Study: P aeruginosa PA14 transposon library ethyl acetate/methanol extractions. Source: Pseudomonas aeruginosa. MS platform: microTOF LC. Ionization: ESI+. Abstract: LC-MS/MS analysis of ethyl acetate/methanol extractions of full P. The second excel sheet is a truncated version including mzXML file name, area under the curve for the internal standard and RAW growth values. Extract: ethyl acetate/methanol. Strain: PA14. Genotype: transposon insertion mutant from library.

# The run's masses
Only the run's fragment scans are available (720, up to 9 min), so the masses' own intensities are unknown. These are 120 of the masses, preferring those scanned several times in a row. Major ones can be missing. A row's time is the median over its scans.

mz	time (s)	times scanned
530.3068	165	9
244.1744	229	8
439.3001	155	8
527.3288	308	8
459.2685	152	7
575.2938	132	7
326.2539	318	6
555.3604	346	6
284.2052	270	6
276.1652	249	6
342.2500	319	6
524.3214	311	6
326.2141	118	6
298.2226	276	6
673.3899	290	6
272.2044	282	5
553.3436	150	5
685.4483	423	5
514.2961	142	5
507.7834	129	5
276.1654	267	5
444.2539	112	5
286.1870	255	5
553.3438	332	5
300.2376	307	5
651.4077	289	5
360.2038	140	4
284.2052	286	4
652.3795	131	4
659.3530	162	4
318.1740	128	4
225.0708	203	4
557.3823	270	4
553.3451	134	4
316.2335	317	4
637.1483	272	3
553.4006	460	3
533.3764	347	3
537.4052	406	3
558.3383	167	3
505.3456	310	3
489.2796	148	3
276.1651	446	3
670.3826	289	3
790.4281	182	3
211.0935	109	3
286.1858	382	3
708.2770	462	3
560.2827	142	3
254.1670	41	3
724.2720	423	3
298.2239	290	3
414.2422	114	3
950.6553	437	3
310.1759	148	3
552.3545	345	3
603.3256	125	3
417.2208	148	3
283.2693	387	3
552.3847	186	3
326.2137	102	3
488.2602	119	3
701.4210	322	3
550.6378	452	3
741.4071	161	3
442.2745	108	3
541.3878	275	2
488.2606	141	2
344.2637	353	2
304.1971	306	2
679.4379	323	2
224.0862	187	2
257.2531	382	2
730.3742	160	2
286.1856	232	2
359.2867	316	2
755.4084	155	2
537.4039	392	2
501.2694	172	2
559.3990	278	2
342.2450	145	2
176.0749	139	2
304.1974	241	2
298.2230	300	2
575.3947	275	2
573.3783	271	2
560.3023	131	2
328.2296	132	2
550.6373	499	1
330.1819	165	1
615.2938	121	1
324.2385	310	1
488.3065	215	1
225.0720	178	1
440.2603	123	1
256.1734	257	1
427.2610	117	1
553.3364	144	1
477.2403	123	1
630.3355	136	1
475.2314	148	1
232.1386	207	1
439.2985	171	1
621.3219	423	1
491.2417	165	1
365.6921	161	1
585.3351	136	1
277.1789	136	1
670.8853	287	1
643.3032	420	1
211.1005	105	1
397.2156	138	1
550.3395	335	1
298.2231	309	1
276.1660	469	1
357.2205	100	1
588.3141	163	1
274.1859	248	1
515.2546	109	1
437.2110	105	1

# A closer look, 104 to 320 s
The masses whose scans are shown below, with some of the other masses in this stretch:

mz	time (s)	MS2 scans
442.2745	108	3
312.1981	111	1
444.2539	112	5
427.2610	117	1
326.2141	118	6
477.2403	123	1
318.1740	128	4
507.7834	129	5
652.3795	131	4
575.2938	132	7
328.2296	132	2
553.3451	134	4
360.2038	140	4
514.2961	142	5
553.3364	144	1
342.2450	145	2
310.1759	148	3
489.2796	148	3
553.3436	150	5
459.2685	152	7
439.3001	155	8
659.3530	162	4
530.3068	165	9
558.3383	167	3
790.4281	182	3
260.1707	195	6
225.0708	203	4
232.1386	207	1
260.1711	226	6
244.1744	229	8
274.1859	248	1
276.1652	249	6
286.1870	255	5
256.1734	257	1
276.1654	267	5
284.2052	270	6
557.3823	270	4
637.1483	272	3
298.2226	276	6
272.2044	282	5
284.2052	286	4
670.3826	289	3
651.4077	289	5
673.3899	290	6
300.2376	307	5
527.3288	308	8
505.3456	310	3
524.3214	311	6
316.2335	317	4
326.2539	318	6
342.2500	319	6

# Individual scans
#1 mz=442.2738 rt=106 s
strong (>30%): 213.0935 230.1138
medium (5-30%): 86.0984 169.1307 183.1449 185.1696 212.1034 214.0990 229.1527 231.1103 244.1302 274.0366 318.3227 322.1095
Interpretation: Best ion formula, uncertain: C25H36N3O4+. This spectrum alone may not be enough to confirm it. Estimated probability 0.58.
Peaks:
  244.1302 = C10H18N3O4+
  231.1103 = C13H15N2O2+
  230.1138 = C9H16N3O4+
  229.1527 = C11H21N2O3+
  213.0935 = C14H13O2+
  212.1034 = C9H14N3O3+

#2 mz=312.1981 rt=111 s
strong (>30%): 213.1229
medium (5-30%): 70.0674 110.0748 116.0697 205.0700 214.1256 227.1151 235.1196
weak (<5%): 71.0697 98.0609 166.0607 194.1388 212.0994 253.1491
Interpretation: Best ion formula, uncertain: C20H26NO2+. A better scan would help confirm this. Much of the strong signal is not assigned to this ion.

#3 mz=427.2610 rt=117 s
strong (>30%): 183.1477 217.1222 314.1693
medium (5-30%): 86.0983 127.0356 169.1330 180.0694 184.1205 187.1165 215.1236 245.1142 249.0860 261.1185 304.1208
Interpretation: C20H35N4O6+; most likely C20H34N4O6 as [M+H]+. No structure assigned. Estimated probability 0.81. Class: Polypeptides. A better scan would help confirm this.
Chance of each structure for C20H34N4O6 [M+H]+:
  CCC(C)C(N)C(=O)N1CCCC1C(=O)N1CCCC1C(=O)NC(C(=O)O)C(C)O (in silico): 10%
  CC(C)CC(N)C(=O)N1CCCC1C(=O)N1CCCC1C(=O)NC(C(=O)O)C(C)O (in silico): 5%
  none of these: 85%
Peaks:
  314.1693 = C14H24N3O5+
  261.1185 = C9H17N4O5+
  245.1142 = C10H17N2O5+
  217.1222 = C14H17O2+
  183.1477 = C10H19N2O+
  169.1330 = C9H17N2O+
  86.0983 = C5H12N+

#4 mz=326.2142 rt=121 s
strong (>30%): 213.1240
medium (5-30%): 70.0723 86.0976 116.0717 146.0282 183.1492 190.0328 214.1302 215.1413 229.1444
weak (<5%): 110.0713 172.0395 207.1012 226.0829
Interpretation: Best ion formula, uncertain: C21H28NO2+. A better scan would help confirm this. Much of the strong signal is not assigned to this ion.

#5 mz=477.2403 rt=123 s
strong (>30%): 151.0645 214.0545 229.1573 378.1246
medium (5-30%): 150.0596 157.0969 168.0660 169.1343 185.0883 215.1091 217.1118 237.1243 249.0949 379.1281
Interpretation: C20H37N4O7S+; most likely C20H36N4O7S as [M+H]+. No structure assigned. A better scan would help confirm this. Estimated probability 0.82.
Chance of each structure for C20H36N4O7S [M+H]+:
  CCC(C)C(NC(=O)C1CCCN1C(=O)C(CCS(C)=O)NC(=O)C(N)C(C)O)C(=O)O (in silico): 7%
  CC(C)CC(NC(=O)C1CCCN1C(=O)C(CCS(C)=O)NC(=O)C(N)C(C)O)C(=O)O (in silico): 3%
  none of these: 90%
Peaks:
  217.1118 = C8H17N4OS+
  214.0545 = C9H12NO3S+
  169.1343 = C9H17N2O+
  168.0660 = C8H10NO3+
  157.0969 = C7H13N2O2+
  150.0596 = C5H12NO2S+

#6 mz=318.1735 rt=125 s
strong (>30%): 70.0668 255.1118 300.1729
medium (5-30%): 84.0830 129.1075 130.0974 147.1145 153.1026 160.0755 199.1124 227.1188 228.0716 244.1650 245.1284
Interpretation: Best ion formula, uncertain: C18H24NO4+. A better scan would help confirm this. Much of the strong signal is not assigned to this ion.

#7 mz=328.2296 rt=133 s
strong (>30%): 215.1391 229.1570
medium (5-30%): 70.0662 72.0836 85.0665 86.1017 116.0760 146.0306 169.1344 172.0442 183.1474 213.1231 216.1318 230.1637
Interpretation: Best ion formula, uncertain: C21H30NO2+. This spectrum alone may not be enough to confirm it. Much of the strong signal is not assigned to this ion.

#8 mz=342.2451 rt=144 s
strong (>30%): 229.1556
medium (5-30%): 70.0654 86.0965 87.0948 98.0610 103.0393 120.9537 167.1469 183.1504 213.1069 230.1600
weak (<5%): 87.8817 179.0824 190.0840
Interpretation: Best ion formula, uncertain: C22H32NO2+. A better scan would help confirm this. Much of the strong signal is not assigned to this ion.

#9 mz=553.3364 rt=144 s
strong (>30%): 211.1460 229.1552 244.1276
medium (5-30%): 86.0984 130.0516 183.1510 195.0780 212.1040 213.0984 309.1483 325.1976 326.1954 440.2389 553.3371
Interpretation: C26H45N6O7+; most likely C26H44N6O7 as [M+H]+. No structure assigned. Estimated probability 0.93. Class: Peptidomimetics. A better scan would help confirm this.
Peaks:
  553.3371 = C26H45N6O7+ (precursor)
  440.2389 = C21H34N3O7+
  309.1483 = C9H21N6O6+
  229.1552 = C11H21N2O3+
  212.1040 = C9H14N3O3+
  195.0780 = C9H11N2O3+
  183.1510 = C10H19N2O+
  130.0516 = C5H8NO3+

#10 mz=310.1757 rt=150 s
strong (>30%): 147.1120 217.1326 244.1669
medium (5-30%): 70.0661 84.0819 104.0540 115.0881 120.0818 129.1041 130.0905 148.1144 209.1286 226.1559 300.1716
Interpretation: Best ion formula, uncertain: C15H24N3O4+. This spectrum alone may not be enough to confirm it. Estimated probability 0.71.
Chance of each structure for C15H23N3O4 [M+H]+:
  Pro-Pro-Pro, O=C(O)C1CCCN1C(=O)C1CCCN1C(=O)C1CCCN1: 41%
  none of these: 59%
Peaks:
  244.1669 = C11H22N3O3+ (C4H2O lost)
  226.1559 = C11H20N3O2+ (C4H4O2 lost)
  217.1326 = C13H17N2O+ (C2H7NO3 lost)
  209.1286 = C11H17N2O2+
  147.1120 = C6H15N2O2+
  129.1041 = C6H13N2O+
  120.0818 = C8H10N+
  115.0881 = C5H11N2O+
  84.0819 = C5H10N+
  70.0661 = C4H8N+

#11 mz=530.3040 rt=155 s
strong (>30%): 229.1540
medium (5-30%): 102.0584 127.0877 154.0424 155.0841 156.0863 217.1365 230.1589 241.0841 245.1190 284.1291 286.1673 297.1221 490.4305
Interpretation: C27H40N5O6+; most likely C27H39N5O6 as [M+H]+. No structure assigned. A better scan would help confirm this. Estimated probability 0.76.
Chance of each structure for C27H39N5O6 [M+H]+:
  CCC(C)C(NC(=O)C1CCCN1C(=O)CNC(=O)C1CCCN1C(=O)C(N)Cc1ccccc1)C(=O)O: 26%
  CC(C)CC(NC(=O)C1CCCN1C(=O)CNC(=O)C1CCCN1C(=O)C(N)Cc1ccccc1)C(=O)O (in silico): 6%
  CCC(C)C(NC(=O)C1CCCN1C(=O)C(Cc1ccccc1)NC(=O)C1CCCN1C(=O)CN)C(=O)O: 3%
  none of these: 65%
Peaks:
  284.1291 = C17H18NO3+
  245.1190 = C15H17O3+
  229.1540 = C11H21N2O3+
  155.0841 = C12H11+
  127.0877 = C6H11N2O+

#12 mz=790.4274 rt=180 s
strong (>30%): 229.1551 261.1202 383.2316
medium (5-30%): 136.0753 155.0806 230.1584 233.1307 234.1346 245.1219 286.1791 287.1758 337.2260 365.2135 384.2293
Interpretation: Tentatively CCC(C)C(NC(=O)C1CCCN1C(=O)CNC(=O)C1CCCN1C(=O)C(Cc1ccccc1)NC(=O)C1CCCN1C(=O)C(N)Cc1ccc(O)cc1)C(=O)O or a related isomer (C41H55N7O9, [M+H]+). Estimated probability 0.67.
Peaks:
  287.1758 = C17H23N2O2+
  229.1551 = C11H21N2O3+
  155.0806 = C7H11N2O2+
  136.0753 = C8H10NO+

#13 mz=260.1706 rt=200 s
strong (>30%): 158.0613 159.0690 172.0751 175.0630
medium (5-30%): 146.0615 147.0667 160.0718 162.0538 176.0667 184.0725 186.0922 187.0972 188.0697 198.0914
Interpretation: Probably not a sample metabolite as such: calcium adduct ion, CaC15H26N+. A better scan would help confirm this. Estimated probability 0.72.

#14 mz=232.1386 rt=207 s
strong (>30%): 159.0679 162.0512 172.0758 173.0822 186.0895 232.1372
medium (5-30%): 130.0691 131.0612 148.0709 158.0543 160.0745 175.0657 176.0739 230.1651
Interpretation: Probably not a sample metabolite as such: calcium adduct ion, CaC13H22N+. A better scan would help confirm this. Estimated probability 0.68.

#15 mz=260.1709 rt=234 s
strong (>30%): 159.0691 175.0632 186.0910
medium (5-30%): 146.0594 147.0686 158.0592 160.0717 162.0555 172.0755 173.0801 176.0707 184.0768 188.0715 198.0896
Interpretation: Probably not a sample metabolite as such: calcium adduct ion, CaC15H26N+. Estimated probability 0.70.

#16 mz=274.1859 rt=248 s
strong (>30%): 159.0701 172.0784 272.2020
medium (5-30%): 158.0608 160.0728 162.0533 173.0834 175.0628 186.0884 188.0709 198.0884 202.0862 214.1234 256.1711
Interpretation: Probably not a sample metabolite as such: calcium adduct ion, CaC16H28N+. A better scan would help confirm this. Estimated probability 0.66.

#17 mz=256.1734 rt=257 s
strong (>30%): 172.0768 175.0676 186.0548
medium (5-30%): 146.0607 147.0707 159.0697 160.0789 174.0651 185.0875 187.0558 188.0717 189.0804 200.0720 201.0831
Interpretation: Best ion formula, uncertain: C17H22NO+. Much of the strong signal is not assigned to this ion.

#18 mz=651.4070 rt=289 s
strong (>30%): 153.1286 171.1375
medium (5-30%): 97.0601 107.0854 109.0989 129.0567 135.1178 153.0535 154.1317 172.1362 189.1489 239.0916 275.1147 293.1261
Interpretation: Best ion formula, uncertain: C36H59O10+. A better scan would help confirm this. Estimated probability 0.55.
Peaks:
  293.1261 = C12H21O8+
  275.1147 = C12H19O7+
  239.0916 = C12H15O5+
  189.1489 = C10H21O3+
  171.1375 = C10H19O2+
  153.1286 = C10H17O+
  153.0535 = C8H9O3+
  135.1178 = C10H15+
  107.0854 = C8H11+

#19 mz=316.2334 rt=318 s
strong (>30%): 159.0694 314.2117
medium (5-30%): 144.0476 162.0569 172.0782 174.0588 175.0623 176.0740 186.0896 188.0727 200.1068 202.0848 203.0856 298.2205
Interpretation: Probably not a sample metabolite as such: magnesium adduct ion, MgC16H33N2ONa+. Estimated probability 0.55.

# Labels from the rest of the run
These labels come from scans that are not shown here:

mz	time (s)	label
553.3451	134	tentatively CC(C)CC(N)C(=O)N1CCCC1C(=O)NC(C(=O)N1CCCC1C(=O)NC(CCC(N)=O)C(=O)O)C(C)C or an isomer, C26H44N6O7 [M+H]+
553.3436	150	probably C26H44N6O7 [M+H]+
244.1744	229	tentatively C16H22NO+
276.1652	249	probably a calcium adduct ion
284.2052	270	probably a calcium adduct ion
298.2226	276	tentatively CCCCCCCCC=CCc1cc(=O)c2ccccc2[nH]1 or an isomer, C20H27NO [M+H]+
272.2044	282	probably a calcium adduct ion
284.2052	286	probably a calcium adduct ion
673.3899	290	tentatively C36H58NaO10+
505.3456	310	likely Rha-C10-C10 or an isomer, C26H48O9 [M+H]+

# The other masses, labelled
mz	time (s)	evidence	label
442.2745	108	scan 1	tentatively C25H36N3O4+
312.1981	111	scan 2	tentatively C20H26NO2+ (the spectrum may be mixed)
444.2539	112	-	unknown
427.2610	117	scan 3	probably C20H34N4O6 [M+H]+
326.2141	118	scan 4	tentatively C21H28NO2+ (the spectrum may be mixed)
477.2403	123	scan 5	probably C20H36N4O7S [M+H]+
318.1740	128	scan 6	tentatively C18H24NO4+ (the spectrum may be mixed)
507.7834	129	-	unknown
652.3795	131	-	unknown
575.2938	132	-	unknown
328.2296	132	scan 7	tentatively C21H30NO2+ (the spectrum may be mixed)
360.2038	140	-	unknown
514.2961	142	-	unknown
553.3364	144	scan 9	probably C26H44N6O7 [M+H]+
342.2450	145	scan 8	tentatively C22H32NO2+ (the spectrum may be mixed)
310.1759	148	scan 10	tentatively C15H24N3O4+
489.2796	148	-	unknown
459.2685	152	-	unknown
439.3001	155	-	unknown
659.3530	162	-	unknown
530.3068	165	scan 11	probably C27H39N5O6 [M+H]+
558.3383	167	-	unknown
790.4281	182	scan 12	tentatively CCC(C)C(NC(=O)C1CCCN1C(=O)CNC(=O)C1CCCN1C(=O)C(Cc1ccccc1)NC(=O)C1CCCN1C(=O)C(N)Cc1ccc(O)cc1)C(=O)O or an isomer, C41H55N7O9 [M+H]+
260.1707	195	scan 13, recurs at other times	probably a calcium adduct ion (perhaps background, or a peak's tail)
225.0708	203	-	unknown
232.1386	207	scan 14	probably a calcium adduct ion
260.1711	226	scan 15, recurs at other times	probably a calcium adduct ion (perhaps background, or a peak's tail)
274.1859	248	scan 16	probably a calcium adduct ion
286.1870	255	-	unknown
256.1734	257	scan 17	tentatively C17H22NO+ (the spectrum may be mixed)
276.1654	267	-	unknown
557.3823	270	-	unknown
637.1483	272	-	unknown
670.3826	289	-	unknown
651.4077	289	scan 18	tentatively C36H59O10+
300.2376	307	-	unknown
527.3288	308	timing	probably [M+Na]+ of the molecule that gives 505.3456 (likely Rha-C10-C10 or an isomer)
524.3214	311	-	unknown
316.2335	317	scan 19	probably a magnesium adduct ion
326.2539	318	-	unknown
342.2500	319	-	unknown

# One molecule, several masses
- At 310 s, 2 masses probably come from one molecule, likely Rha-C10-C10 or an isomer (C26H48O9): 505.3456 [M+H]+ and 527.3288 [M+Na]+.